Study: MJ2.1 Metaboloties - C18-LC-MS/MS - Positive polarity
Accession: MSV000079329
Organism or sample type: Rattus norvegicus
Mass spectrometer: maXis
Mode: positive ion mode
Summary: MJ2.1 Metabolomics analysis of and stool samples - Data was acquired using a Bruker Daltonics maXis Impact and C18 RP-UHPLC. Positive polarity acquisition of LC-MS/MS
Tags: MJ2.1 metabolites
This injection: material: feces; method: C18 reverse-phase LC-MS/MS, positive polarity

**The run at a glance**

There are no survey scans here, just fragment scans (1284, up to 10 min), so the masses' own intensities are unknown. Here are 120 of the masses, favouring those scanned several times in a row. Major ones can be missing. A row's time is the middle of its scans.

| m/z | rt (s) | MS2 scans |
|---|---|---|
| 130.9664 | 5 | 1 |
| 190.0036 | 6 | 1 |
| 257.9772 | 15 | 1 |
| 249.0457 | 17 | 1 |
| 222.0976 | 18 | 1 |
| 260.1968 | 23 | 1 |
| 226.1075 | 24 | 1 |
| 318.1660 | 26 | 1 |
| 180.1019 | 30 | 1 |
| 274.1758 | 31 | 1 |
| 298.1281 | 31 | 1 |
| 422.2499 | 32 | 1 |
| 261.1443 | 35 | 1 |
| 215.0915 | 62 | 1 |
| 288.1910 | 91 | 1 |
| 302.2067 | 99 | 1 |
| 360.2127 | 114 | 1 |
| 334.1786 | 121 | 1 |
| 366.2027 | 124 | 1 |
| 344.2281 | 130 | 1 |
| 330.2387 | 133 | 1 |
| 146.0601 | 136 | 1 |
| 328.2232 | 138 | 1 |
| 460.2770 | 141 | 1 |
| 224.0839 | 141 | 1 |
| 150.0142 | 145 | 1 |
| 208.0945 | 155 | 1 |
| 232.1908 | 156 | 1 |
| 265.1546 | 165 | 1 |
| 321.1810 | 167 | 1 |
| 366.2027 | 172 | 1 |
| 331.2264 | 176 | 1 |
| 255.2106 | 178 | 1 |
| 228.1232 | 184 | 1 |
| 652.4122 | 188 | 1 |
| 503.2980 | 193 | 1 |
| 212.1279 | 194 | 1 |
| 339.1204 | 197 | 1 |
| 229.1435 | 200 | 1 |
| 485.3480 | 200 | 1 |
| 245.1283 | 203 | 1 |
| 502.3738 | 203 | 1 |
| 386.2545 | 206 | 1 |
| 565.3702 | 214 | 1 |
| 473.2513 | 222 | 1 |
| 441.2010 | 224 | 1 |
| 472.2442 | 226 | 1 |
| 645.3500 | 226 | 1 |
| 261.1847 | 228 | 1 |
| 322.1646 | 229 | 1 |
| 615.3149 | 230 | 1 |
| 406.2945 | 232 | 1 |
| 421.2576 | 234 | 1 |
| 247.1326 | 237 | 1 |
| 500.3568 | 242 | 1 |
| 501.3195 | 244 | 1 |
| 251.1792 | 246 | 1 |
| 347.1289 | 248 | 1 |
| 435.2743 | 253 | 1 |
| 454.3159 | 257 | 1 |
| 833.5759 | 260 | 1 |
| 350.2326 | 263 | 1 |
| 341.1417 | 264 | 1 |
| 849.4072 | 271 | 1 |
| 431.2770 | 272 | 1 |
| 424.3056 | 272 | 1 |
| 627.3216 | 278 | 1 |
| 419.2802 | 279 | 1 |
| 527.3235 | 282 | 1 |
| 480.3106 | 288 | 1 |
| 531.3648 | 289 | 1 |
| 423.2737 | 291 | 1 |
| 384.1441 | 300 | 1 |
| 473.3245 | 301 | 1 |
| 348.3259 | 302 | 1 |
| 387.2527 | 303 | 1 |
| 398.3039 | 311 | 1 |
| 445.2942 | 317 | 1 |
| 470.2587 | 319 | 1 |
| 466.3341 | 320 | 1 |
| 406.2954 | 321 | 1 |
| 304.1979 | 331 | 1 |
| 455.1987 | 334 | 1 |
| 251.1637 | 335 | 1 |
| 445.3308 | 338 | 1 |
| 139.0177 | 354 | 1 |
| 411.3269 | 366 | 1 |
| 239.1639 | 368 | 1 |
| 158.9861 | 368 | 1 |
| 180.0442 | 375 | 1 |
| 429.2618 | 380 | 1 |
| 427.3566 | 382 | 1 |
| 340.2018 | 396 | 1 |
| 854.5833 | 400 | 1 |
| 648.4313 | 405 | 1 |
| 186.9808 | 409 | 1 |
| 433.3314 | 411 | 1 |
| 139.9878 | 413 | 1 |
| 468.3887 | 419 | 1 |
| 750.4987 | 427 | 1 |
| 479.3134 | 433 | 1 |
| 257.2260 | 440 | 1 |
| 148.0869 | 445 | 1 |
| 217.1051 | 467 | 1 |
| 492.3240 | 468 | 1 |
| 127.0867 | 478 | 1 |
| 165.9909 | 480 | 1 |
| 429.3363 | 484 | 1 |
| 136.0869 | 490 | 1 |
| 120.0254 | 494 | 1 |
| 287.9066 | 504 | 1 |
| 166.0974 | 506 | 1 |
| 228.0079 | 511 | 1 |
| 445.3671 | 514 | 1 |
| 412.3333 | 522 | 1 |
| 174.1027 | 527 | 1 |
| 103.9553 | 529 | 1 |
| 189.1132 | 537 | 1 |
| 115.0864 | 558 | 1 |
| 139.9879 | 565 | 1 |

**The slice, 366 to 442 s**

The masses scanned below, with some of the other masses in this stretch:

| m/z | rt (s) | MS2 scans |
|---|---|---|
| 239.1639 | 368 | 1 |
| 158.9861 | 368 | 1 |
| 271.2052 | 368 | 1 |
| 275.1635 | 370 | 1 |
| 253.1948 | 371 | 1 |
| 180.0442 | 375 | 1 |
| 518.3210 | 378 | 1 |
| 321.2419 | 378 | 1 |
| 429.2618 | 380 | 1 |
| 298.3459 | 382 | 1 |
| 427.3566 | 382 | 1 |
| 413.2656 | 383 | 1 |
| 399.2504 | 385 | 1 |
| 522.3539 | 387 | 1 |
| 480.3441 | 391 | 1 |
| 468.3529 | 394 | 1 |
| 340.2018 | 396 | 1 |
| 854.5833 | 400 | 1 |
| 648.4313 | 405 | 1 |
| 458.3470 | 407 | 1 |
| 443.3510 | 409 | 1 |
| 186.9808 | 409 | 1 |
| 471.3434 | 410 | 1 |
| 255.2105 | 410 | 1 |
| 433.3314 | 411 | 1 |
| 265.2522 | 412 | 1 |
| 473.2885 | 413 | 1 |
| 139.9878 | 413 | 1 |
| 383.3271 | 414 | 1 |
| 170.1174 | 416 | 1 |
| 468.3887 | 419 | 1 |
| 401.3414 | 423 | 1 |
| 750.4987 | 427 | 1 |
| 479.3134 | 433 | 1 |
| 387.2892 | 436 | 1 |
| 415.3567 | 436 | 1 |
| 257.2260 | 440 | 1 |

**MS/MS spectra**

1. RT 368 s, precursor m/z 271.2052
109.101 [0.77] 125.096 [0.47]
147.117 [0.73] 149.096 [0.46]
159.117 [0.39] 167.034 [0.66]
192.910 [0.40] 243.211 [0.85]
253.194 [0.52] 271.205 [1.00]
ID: The ion is C19H27O+. (p = 1.00).
Assigned peaks: 109.101 C8H13+; 125.096 C8H13O+; 147.117 C11H15+; 149.096 C10H13O+; 159.117 C12H15+; 243.211 C18H27+ (CO lost); 271.205 precursor

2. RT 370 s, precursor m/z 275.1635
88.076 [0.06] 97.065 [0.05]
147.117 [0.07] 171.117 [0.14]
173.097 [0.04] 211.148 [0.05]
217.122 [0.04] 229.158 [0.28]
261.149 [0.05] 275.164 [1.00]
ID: The ion is C17H23O3+. (p = 0.99).
Assigned peaks: 97.065 C6H9O+; 147.117 C11H15+; 171.117 C13H15+; 173.097 C12H13O+; 211.148 C16H19+ (CH2O2 + H2O lost); 217.122 C14H17O2+ (C3H6O lost); 229.158 C16H21O+ (CH2O2 lost); 261.149 C16H21O3+ (CH2 lost); 275.164 precursor

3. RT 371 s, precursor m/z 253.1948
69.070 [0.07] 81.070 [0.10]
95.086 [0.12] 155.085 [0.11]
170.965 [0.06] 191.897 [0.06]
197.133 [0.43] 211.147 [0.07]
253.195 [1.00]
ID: The ion is C19H25+. (p = 0.96).
Assigned peaks: 69.070 C5H9+; 81.070 C6H9+; 95.086 C7H11+; 155.085 C12H11+ (C7H14 lost); 197.133 C15H17+ (C4H8 lost); 211.147 C16H19+ (C3H6 lost); 253.195 precursor

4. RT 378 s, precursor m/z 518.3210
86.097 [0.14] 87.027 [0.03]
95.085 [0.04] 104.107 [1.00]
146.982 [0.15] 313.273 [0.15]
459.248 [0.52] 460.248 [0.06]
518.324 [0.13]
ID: C24H50NO7P, seen as [M+Na]+: LPC 16:0. Branching and the place of the chain on the backbone are not determined. Compound class: lysophosphatidylcholine.
Assigned peaks: 86.097 C5H12N+; 95.085 C7H11+; 104.107 C5H14NO+; 146.982 C2H5NaO4P+; 313.273 C19H37O3+; 459.248 C21H41NaO7P+ (C3H9N lost); 518.324 precursor

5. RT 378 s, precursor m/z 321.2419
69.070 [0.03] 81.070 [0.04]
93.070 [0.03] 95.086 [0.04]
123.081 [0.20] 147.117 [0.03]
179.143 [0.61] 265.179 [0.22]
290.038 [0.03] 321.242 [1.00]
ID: The ion is C20H33O3+. (p = 1.00).
Assigned peaks: 69.070 C5H9+; 81.070 C6H9+; 93.070 C7H9+; 95.086 C7H11+; 123.081 C8H11O+; 147.117 C11H15+; 179.143 C12H19O+; 265.179 C16H25O3+ (C4H8 lost); 321.242 precursor

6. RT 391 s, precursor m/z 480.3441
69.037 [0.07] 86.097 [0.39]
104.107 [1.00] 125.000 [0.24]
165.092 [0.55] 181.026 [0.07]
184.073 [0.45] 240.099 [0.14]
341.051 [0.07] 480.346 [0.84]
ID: Likely formula C24H50NO6P ([M+H]+, ion C24H51NO6P+). (p = 0.94). Likely class: Glycerophospholipids.
Assigned peaks: 86.097 C5H12N+; 104.107 C5H14NO+; 125.000 C2H6O4P+; 165.092 C10H13O2+; 181.026 C5H10O5P+; 184.073 C5H15NO4P+; 240.099 C8H19NO5P+; 480.346 precursor

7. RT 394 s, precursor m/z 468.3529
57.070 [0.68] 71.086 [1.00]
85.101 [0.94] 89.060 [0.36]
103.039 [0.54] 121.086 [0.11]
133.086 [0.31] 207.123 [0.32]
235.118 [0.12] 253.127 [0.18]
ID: Likely formula C23H46O8 ([M+NH4]+, ion C23H50NO8+). (p = 0.95). Likely class: Carboxylic acids and derivatives.
Structure candidates for C23H46O8 [M+NH4]+, most likely first: CCCCCCCCCCOCC(C)OCCOCCOCCOCCOCC(=O)O (in silico) 0.15; other 0.85
Assigned peaks: 57.070 C4H9+; 71.086 C5H11+; 85.101 C6H13+; 89.060 C4H9O2+; 103.039 C4H7O3+; 121.086 C5H13O3+; 133.086 C6H13O3+; 207.123 C9H19O5+; 235.118 C10H19O6+; 253.127 C10H21O7+

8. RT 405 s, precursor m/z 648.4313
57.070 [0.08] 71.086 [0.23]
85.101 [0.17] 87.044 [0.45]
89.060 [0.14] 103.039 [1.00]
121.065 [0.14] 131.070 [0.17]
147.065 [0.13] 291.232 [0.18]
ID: Level 3: related to the [M+NH4]+ ion of Nonoxynol-9, CCCCCCCCCc1ccc(OCCOCCOCCOCCOCCOCCOCCOCCOCCO)cc1, with +O -H2 (+13.9793 Da). So [M+NH4]+ of C33H58O11. Treat the relationship as a lead only.
Assigned peaks: 57.070 C4H9+; 71.086 C5H11+; 85.101 C6H13+; 87.044 C4H7O2+; 89.060 C4H9O2+; 103.039 C4H7O3+; 121.065 C8H9O+; 131.070 C6H11O3+; 147.065 C6H11O4+; 291.232 C19H31O2+

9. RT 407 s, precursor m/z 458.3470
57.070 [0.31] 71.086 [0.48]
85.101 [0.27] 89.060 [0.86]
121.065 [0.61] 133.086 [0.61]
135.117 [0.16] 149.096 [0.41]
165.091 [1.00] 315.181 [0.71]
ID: The ion is C25H48NO6+. (p = 1.00). Likely class: Benzene and substituted derivatives.
Assigned peaks: 57.070 C4H9+; 71.086 C5H11+; 85.101 C6H13+; 121.065 C8H9O+; 135.117 C10H15+; 149.096 C10H13O+; 165.091 C10H13O2+; 315.181 C16H27O6+

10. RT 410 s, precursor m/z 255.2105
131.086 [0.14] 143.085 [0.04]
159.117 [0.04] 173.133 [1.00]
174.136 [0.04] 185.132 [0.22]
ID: The ion is C19H27+. (p = 1.00).
Assigned peaks: 131.086 C10H11+; 143.085 C11H11+; 173.133 C13H17+ (C6H10 lost); 185.132 C14H17+ (C5H10 lost)

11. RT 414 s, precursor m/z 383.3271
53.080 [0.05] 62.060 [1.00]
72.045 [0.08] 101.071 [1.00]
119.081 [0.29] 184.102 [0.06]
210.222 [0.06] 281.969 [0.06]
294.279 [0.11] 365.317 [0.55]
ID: Best ion formula, uncertain: C22H43N2O3+. (p = 0.78).
Assigned peaks: 62.060 C2H8NO+; 72.045 C3H6NO+; 101.071 C4H9N2O+; 119.081 C4H11N2O2+; 210.222 C14H28N+; 294.279 C19H36NO+ (C3H7NO2 lost); 365.317 C22H41N2O2+ (H2O lost)

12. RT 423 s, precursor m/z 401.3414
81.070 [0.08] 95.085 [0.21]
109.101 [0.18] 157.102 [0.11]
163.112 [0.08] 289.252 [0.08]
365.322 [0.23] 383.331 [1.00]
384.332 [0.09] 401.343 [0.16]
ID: Tentatively 7-Oxocholesterol, CC(C)CCCC(C)C1CCC2C3C(=O)C=C4CC(O)CCC4(C)C3CCC12C or a related isomer (C27H44O2, [M+H]+). (p = 0.54). Likely class: Steroids and steroid derivatives.
Structure candidates for C27H44O2 [M+H]+, most likely first: 7-Oxocholesterol, CC(C)CCCC(C)C1CCC2C3C(=O)C=C4CC(O)CCC4(C)C3CCC12C 0.15; alfacalcidol, C=C1C(=CC=C2CCCC3(C)C2CCC3C(C)CCCC(C)C)CC(O)CC1O 0.12; cholesta-5,7-dien-3beta,25-diol, CC(CCCC(C)(C)O)C1CCC2C3=CC=C4CC(O)CCC4(C)C3CCC21C 0.06; C=C1CCC(O)CC1=CC=C1CC(O)CC2(C)C1CCC2C(C)CCCC(C)C 0.04; cholesta-5,7-dien-3beta,4beta-diol, CC(C)CCCC(C)C1CCC2C3=CC=C4C(O)C(O)CCC4(C)C3CCC21C 0.04; other 0.59
Assigned peaks: 81.070 C6H9+; 95.085 C7H11+; 109.101 C8H13+; 157.102 C12H13+; 163.112 C11H15O+; 289.252 C20H33O+; 365.322 C27H41+ (2 H2O lost); 383.331 C27H43O+ (H2O lost); 401.343 precursor

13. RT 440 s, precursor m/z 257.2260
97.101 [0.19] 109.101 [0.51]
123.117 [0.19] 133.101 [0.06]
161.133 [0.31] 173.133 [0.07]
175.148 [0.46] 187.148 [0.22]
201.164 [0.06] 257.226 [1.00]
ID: The ion is C19H29+. (p = 1.00).
Assigned peaks: 97.101 C7H13+; 109.101 C8H13+; 123.117 C9H15+; 133.101 C10H13+; 161.133 C12H17+ (C7H12 lost); 173.133 C13H17+ (C6H12 lost); 175.148 C13H19+ (C6H10 lost); 187.148 C14H19+ (C5H10 lost); 201.164 C15H21+ (C4H8 lost); 257.226 precursor

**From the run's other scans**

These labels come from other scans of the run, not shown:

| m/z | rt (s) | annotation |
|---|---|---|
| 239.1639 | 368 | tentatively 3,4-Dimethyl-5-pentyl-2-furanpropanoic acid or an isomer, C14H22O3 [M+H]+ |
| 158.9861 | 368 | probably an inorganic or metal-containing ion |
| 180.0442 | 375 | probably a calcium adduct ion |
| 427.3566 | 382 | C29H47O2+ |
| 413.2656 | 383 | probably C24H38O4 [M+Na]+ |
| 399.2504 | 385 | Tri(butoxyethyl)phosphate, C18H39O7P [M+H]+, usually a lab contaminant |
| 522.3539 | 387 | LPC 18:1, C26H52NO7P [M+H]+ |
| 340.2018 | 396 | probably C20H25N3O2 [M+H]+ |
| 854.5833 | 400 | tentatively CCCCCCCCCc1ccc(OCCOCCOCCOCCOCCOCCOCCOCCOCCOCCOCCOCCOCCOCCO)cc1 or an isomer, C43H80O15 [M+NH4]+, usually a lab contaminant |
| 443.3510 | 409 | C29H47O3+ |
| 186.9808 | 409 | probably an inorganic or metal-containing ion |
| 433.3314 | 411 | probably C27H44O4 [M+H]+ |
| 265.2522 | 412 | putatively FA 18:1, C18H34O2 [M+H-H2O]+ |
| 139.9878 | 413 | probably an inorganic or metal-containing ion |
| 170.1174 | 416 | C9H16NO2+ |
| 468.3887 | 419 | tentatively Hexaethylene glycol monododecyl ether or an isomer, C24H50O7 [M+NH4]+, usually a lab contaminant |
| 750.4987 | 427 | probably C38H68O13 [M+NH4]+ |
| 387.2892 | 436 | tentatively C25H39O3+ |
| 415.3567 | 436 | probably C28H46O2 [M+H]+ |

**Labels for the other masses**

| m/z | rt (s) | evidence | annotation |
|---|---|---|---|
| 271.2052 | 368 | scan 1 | C19H27O+ |
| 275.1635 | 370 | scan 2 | C17H23O3+ |
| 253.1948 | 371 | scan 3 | C19H25+ |
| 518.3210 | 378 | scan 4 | putatively LPC 16:0, C24H50NO7P [M+Na]+ |
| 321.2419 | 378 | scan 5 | C20H33O3+ |
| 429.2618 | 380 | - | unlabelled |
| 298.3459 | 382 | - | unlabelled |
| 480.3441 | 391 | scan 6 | probably C24H50NO6P [M+H]+ |
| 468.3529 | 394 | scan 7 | probably C23H46O8 [M+NH4]+ |
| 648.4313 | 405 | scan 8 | probably C33H58O11 [M+NH4]+ |
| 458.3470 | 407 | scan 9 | C25H48NO6+ |
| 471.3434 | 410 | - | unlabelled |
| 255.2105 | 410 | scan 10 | C19H27+ |
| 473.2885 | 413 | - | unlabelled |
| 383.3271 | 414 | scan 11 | tentatively C22H43N2O3+ |
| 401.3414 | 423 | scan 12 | tentatively 7-Oxocholesterol or an isomer, C27H44O2 [M+H]+ |
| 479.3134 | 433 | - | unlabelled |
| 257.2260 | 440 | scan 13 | C19H29+ |